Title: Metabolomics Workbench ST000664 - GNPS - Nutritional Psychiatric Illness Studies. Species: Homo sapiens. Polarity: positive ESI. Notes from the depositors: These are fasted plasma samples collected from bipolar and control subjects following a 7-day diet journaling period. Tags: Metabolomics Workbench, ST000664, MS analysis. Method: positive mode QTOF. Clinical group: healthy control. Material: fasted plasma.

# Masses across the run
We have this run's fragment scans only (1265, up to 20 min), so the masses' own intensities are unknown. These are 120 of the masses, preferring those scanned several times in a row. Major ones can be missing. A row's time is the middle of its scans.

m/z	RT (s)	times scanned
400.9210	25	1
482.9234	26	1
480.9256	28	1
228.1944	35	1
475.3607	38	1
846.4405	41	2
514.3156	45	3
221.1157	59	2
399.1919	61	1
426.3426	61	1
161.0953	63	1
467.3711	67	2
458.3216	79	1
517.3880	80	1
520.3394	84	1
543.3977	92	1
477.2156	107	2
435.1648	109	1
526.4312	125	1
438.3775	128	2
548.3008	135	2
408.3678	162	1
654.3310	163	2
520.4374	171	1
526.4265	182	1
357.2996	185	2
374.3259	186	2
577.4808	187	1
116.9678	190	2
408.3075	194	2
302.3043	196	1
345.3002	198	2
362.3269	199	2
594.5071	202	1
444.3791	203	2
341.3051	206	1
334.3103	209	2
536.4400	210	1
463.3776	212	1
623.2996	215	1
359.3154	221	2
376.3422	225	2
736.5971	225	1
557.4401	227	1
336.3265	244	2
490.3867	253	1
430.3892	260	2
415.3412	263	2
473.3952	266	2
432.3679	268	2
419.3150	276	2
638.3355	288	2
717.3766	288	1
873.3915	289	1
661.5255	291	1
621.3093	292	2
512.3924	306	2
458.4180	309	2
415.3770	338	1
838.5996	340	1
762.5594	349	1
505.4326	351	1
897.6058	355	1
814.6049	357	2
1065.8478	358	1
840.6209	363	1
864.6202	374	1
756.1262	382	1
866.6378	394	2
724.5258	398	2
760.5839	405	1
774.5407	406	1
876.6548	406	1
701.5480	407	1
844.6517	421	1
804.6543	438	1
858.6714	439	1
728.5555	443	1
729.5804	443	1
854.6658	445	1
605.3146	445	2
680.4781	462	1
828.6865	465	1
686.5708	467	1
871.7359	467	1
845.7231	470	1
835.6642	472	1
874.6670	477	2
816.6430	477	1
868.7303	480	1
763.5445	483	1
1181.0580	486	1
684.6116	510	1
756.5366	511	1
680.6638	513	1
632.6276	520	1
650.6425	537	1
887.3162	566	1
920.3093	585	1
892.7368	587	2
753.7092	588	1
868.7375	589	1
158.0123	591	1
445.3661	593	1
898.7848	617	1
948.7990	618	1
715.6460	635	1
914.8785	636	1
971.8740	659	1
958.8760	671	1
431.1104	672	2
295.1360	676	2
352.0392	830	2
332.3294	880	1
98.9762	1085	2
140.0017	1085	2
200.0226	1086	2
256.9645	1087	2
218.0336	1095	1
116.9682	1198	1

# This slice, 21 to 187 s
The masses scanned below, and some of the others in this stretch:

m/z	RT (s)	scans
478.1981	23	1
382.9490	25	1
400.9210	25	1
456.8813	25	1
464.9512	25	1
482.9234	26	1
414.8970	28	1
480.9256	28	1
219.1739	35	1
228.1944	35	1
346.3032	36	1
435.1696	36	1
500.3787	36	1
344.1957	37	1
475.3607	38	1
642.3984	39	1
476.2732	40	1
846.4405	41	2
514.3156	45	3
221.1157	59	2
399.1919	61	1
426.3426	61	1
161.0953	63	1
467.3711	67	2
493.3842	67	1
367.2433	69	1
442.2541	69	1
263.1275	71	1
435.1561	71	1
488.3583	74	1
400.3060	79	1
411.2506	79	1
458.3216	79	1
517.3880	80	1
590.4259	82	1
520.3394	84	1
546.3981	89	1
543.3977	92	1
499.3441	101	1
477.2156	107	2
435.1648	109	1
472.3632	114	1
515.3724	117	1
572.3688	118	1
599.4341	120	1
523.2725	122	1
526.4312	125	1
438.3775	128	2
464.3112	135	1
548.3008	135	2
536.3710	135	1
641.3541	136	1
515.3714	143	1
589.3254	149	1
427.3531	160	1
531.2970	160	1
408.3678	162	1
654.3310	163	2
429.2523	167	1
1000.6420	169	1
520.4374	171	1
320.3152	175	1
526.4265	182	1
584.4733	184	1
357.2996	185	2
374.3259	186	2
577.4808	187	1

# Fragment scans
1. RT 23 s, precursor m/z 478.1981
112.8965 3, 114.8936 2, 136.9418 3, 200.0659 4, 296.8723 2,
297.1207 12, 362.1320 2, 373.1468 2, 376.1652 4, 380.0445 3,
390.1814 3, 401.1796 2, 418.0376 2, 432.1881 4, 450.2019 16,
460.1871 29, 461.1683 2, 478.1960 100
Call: Formula candidates: C23H29FN3O7+, score 0.16. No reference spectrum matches.

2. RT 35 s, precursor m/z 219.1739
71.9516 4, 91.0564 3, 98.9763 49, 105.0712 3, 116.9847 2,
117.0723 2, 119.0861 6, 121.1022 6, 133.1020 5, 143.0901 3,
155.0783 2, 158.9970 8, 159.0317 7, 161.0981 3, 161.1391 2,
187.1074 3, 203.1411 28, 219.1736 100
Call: Ion formula probably C15H23O+. The call may need more than this one scan.

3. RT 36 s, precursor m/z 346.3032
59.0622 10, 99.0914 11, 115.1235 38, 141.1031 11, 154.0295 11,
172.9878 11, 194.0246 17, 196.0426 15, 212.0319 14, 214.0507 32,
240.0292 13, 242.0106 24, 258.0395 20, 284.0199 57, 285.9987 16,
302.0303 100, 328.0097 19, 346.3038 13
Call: By mass alone: 141.1031 C7H13N2O+, 115.1235 C6H15N2+, 99.0914 C5H11N2+. No formula scored well. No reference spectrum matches.

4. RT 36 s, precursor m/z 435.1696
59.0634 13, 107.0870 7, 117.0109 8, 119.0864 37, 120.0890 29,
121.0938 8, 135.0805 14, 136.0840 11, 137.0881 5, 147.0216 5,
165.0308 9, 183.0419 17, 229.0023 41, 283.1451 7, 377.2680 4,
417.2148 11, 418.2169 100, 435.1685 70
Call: Ion formula probably C19H33O7P2+.

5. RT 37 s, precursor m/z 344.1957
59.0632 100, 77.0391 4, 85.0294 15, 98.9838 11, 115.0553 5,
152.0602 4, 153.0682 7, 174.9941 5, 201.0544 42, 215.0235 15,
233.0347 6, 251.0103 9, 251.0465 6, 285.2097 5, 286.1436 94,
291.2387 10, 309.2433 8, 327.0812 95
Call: By mass alone: 115.0553 C9H7+, 85.0294 C4H5O2+. No formula scored well. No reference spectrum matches.

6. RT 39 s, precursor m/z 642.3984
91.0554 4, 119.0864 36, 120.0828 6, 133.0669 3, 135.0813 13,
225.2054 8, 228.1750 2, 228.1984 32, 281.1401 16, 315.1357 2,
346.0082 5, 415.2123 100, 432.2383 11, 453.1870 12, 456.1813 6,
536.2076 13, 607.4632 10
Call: By mass alone: 135.0813 C9H11O+, 119.0864 C9H11+. No formula scored well. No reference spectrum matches.

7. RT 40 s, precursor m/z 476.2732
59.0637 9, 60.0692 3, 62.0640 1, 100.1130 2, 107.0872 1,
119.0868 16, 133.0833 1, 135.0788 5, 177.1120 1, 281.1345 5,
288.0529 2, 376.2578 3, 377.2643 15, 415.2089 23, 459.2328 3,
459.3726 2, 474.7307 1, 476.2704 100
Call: By mass alone: 119.0868 C9H11+, 100.1130 C6H14N+. No formula scored well. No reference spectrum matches.

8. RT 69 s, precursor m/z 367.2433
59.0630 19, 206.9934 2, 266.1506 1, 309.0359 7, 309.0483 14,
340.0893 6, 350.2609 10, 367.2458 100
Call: Ion formula probably C19H36NaO5+. Another ion of the same compound would help confirm this.

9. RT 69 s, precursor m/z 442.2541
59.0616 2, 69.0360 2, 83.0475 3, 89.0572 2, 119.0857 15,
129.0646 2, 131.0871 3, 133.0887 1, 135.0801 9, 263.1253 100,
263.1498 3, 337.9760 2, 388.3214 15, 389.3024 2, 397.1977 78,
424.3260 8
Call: Precursor loses C2H7N to 397.1977. By mass alone: 119.0857 C9H11+. Formula candidates: C21H36N3O7+, score 0.12. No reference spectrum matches.

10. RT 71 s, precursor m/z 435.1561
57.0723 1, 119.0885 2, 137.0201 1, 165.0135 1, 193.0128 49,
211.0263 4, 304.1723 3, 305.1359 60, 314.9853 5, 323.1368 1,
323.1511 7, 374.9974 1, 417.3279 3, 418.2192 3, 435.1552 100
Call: Ion formula probably C24H28KO5+. Another ion of the same compound would help confirm this.

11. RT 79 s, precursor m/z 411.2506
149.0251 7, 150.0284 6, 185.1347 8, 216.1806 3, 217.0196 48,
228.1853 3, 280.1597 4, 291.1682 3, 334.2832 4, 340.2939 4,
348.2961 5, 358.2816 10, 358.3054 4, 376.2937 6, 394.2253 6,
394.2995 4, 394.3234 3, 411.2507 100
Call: Ion formula C21H40KO5+; adduct and structure open. Another ion of the same compound would help confirm this.

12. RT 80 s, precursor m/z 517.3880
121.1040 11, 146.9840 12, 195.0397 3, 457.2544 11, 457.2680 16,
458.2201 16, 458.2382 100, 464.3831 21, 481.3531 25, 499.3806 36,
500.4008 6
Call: Ion formula probably C32H53O5+. Another ion of the same compound would help confirm this.

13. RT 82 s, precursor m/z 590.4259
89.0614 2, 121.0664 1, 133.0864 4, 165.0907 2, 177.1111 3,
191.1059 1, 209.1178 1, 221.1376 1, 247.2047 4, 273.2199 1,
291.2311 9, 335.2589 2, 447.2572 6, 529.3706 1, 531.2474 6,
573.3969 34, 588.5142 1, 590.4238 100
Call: Formula only (level 4): C30H57N5O5, [M+Na]+.
Peak assignments: 165.0907 = C10H13O2+ | 447.2572 = C21H36N4NaO5+ loss of C9H21N | 573.3969 = C30H54N4NaO5+ loss of NH3 | 590.4238 = precursor

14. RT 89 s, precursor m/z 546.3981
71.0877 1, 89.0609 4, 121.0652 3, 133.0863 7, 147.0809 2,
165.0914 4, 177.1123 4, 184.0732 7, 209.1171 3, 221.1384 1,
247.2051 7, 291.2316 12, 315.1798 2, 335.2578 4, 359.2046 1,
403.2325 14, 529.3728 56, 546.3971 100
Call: C29H56NO8+; most likely C29H52O8 as [M+NH4]+. No structure assigned. Confidence 0.99.
Chance of each structure for C29H52O8 [M+NH4]+: 0.31 CCCCCCC(C)(C)c1ccc(OCCOCCOCCOCCOCCOCCOCCO)cc1 | 0.15 CCCCCCCCCc1ccc(OCCOCCOCCOCCOCCOCCOCCO)cc1 | 0.05 CCC(C)CCC(CC)c1ccc(OCCOCCOCCOCCOCCOCCOCCO)cc1 | 0.04 CC(C)CCCCCCc1ccc(OCCOCCOCCOCCOCCOCCOCCO)cc1 | 0.45 not listed
Peak assignments: 121.0652 = C8H9O+ | 165.0914 = C10H13O2+ | 209.1171 = C12H17O3+ | 247.2051 = C17H27O+ | 291.2316 = C19H31O2+ | 403.2325 = C20H35O8+ loss of C9H21N | 529.3728 = C29H53O8+ loss of NH3 | 546.3971 = precursor

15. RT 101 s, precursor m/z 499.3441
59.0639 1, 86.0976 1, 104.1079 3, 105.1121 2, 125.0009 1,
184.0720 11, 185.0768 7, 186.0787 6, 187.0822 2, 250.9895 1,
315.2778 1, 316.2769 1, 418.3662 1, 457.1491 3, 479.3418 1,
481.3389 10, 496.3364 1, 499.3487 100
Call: By mass alone: 104.1079 C5H14NO+, 86.0976 C5H12N+. Often a marker: 104.1079 (choline); isomers are possible. No formula scored well. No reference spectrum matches.

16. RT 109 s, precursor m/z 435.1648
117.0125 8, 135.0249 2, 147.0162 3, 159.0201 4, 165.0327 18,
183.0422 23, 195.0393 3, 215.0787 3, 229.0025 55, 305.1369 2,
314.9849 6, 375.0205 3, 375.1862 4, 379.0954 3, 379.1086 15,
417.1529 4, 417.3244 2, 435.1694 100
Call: C19H33O7P2+; most likely C19H32O7P2 as [M+H]+. No structure assigned. Confidence 0.79.
Chance of each structure for C19H32O7P2 [M+H]+: 0.18 CC(C)(C)c1ccc(OP2OCC(CO)(COP(O)O)CO2)c(C(C)(C)C)c1 (in silico) | 0.82 not listed
Peak assignments: 159.0201 = C6H8O3P+ | 229.0025 = C5H11O6P2+ | 379.1086 = C15H25O7P2+ loss of C4H8 | 435.1694 = precursor

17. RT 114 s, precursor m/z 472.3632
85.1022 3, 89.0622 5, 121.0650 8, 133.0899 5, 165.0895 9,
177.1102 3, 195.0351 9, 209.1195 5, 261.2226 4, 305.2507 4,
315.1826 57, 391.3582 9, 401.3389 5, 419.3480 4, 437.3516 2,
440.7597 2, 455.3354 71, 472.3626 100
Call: C26H50NO6+; most likely C26H46O6 as [M+NH4]+. No structure assigned. Confidence 0.96. Likely class: Benzene and substituted derivatives.
Peak assignments: 85.1022 = C6H13+ | 121.0650 = C8H9O+ | 315.1826 = C16H27O6+ loss of C10H23N | 455.3354 = C26H47O6+ loss of NH3 | 472.3626 = precursor

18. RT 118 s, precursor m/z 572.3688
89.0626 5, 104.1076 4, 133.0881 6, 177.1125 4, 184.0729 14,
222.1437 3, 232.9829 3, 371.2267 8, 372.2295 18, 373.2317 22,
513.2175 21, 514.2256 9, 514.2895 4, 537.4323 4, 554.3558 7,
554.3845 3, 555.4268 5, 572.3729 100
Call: [M+H]+ of LPC 22:4, C30H54NO7P (rule-based lipid annotation). Double-bond position and branching are not determined.
Peak assignments: 104.1076 = C5H14NO+ | 184.0729 = C5H15NO4P+ | 372.2295 = C19H35NO4P+ | 572.3729 = precursor

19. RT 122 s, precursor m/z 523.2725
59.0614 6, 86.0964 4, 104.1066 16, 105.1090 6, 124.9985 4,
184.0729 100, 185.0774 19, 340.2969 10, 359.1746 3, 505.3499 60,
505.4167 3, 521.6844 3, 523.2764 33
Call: By mass alone: 104.1066 C5H14NO+, 59.0614 C2H7N2+. Often a marker: 104.1066 (choline); isomers are possible. No formula scored well. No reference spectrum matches.

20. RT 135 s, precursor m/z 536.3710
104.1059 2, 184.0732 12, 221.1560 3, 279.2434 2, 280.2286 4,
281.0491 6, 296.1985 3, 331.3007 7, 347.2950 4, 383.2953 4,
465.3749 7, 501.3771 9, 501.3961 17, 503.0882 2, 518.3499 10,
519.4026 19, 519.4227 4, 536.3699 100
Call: lysophosphatidylcholine; LPC 19:1; C27H54NO7P; [M+H]+. Double-bond position and branching are not determined.
Peak assignments: 184.0732 = C5H15NO4P+ | 280.2286 = C17H30NO2+ | 296.1985 = C13H31NO4P+ | 465.3749 = C25H54O5P+ loss of C2HNO2 | 536.3699 = precursor

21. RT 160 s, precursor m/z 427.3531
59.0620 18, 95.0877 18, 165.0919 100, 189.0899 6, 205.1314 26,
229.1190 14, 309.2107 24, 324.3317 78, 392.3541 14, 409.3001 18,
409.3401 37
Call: Ion formula probably C29H47O2+. The call may need more than this one scan.

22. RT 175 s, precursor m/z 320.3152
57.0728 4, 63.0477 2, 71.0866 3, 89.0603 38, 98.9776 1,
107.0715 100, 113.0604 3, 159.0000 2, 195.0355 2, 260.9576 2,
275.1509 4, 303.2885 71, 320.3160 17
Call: Tentatively 2-(2-tetradecoxyethoxy)ethanol, CCCCCCCCCCCCCCOCCOCCO or a related isomer (C18H38O3, [M+NH4]+). Confidence 0.62.
Peak assignments: 107.0715 = C4H11O3+ | 303.2885 = C18H39O3+ loss of NH3 | 320.3160 = precursor

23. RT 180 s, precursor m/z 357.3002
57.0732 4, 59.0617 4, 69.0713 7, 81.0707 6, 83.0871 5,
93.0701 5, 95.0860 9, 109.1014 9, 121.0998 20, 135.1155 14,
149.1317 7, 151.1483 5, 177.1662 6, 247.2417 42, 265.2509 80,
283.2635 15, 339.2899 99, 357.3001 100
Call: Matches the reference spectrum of MG 18:1: C21H40O4, ion [M+H]+.
Peak assignments: 81.0707 = C6H9+ | 93.0701 = C7H9+ | 95.0860 = C7H11+ | 109.1014 = C8H13+ | 149.1317 = C11H17+ | 151.1483 = C11H19+ | 247.2417 = C18H31+ | 283.2635 = C18H35O2+ loss of C3H6O2 | 339.2899 = C21H39O3+ loss of H2O | 357.3001 = precursor

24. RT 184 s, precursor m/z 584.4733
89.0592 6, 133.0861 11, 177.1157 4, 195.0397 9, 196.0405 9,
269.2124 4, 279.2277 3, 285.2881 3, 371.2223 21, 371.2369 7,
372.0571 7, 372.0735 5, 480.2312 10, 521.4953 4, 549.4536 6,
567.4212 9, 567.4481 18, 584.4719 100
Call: Ion formula probably C30H66NO9+.

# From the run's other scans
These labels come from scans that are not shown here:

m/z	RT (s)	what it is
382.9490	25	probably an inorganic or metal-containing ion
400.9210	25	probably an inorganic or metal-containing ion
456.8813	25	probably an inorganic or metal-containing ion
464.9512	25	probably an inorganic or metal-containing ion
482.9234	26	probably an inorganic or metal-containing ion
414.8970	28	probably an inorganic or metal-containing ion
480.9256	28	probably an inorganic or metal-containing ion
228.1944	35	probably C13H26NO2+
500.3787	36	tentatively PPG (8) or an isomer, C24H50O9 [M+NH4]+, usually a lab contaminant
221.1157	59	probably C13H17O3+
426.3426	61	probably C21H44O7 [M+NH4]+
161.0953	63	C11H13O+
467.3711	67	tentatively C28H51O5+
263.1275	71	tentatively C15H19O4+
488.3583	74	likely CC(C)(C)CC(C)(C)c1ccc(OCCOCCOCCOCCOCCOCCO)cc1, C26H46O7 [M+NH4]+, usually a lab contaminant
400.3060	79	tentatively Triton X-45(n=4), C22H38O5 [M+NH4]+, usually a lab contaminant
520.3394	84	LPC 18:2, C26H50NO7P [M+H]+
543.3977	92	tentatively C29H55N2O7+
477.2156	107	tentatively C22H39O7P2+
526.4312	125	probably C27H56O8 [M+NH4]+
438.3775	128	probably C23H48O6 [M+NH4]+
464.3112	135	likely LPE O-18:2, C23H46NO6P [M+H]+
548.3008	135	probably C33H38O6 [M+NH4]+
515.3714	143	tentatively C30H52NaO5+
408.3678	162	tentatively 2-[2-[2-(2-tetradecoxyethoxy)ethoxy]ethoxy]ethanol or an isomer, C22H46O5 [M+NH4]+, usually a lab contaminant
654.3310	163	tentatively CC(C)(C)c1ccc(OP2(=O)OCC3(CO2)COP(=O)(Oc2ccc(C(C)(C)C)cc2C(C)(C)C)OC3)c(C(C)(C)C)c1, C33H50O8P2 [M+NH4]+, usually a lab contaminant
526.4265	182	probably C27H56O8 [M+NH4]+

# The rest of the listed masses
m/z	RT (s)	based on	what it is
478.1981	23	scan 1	no label
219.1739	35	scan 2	tentatively C15H23O+
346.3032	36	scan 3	no label
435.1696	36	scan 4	tentatively C19H33O7P2+
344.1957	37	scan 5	no label
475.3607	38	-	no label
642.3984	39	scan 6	no label
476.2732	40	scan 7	no label
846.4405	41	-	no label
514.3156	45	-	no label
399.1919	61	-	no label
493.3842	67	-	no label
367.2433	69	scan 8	tentatively C19H36NaO5+
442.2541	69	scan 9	no label
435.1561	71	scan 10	tentatively C24H28KO5+
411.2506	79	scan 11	probably C21H40KO5+
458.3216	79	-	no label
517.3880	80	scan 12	tentatively C32H53O5+
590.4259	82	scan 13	probably C30H57N5O5 [M+Na]+
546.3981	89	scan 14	probably C29H52O8 [M+NH4]+, in a PEG-type series, so probably a contaminant
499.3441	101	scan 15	no label
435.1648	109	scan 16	probably C19H32O7P2 [M+H]+
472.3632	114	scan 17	probably C26H46O6 [M+NH4]+
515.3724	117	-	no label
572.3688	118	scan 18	LPC 22:4, C30H54NO7P [M+H]+
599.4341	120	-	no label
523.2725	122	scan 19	no label
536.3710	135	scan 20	LPC 19:1, C27H54NO7P [M+H]+
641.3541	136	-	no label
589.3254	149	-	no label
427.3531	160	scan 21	tentatively C29H47O2+
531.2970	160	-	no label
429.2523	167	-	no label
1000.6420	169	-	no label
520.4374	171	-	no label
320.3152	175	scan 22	tentatively 2-(2-tetradecoxyethoxy)ethanol or an isomer, C18H38O3 [M+NH4]+, usually a lab contaminant
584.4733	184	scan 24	tentatively C30H66NO9+, in a PEG-type series, so probably a contaminant
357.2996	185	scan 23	putatively MG 18:1, C21H40O4 [M+H]+
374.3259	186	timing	probably [M+NH4]+ of the molecule that gives 357.2996 (putatively MG 18:1)
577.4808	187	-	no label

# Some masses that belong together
- At 185 s, 2 masses probably come from one molecule, putatively MG 18:1 (C21H40O4): 357.2996 [M+H]+ and 374.3259 [M+NH4]+.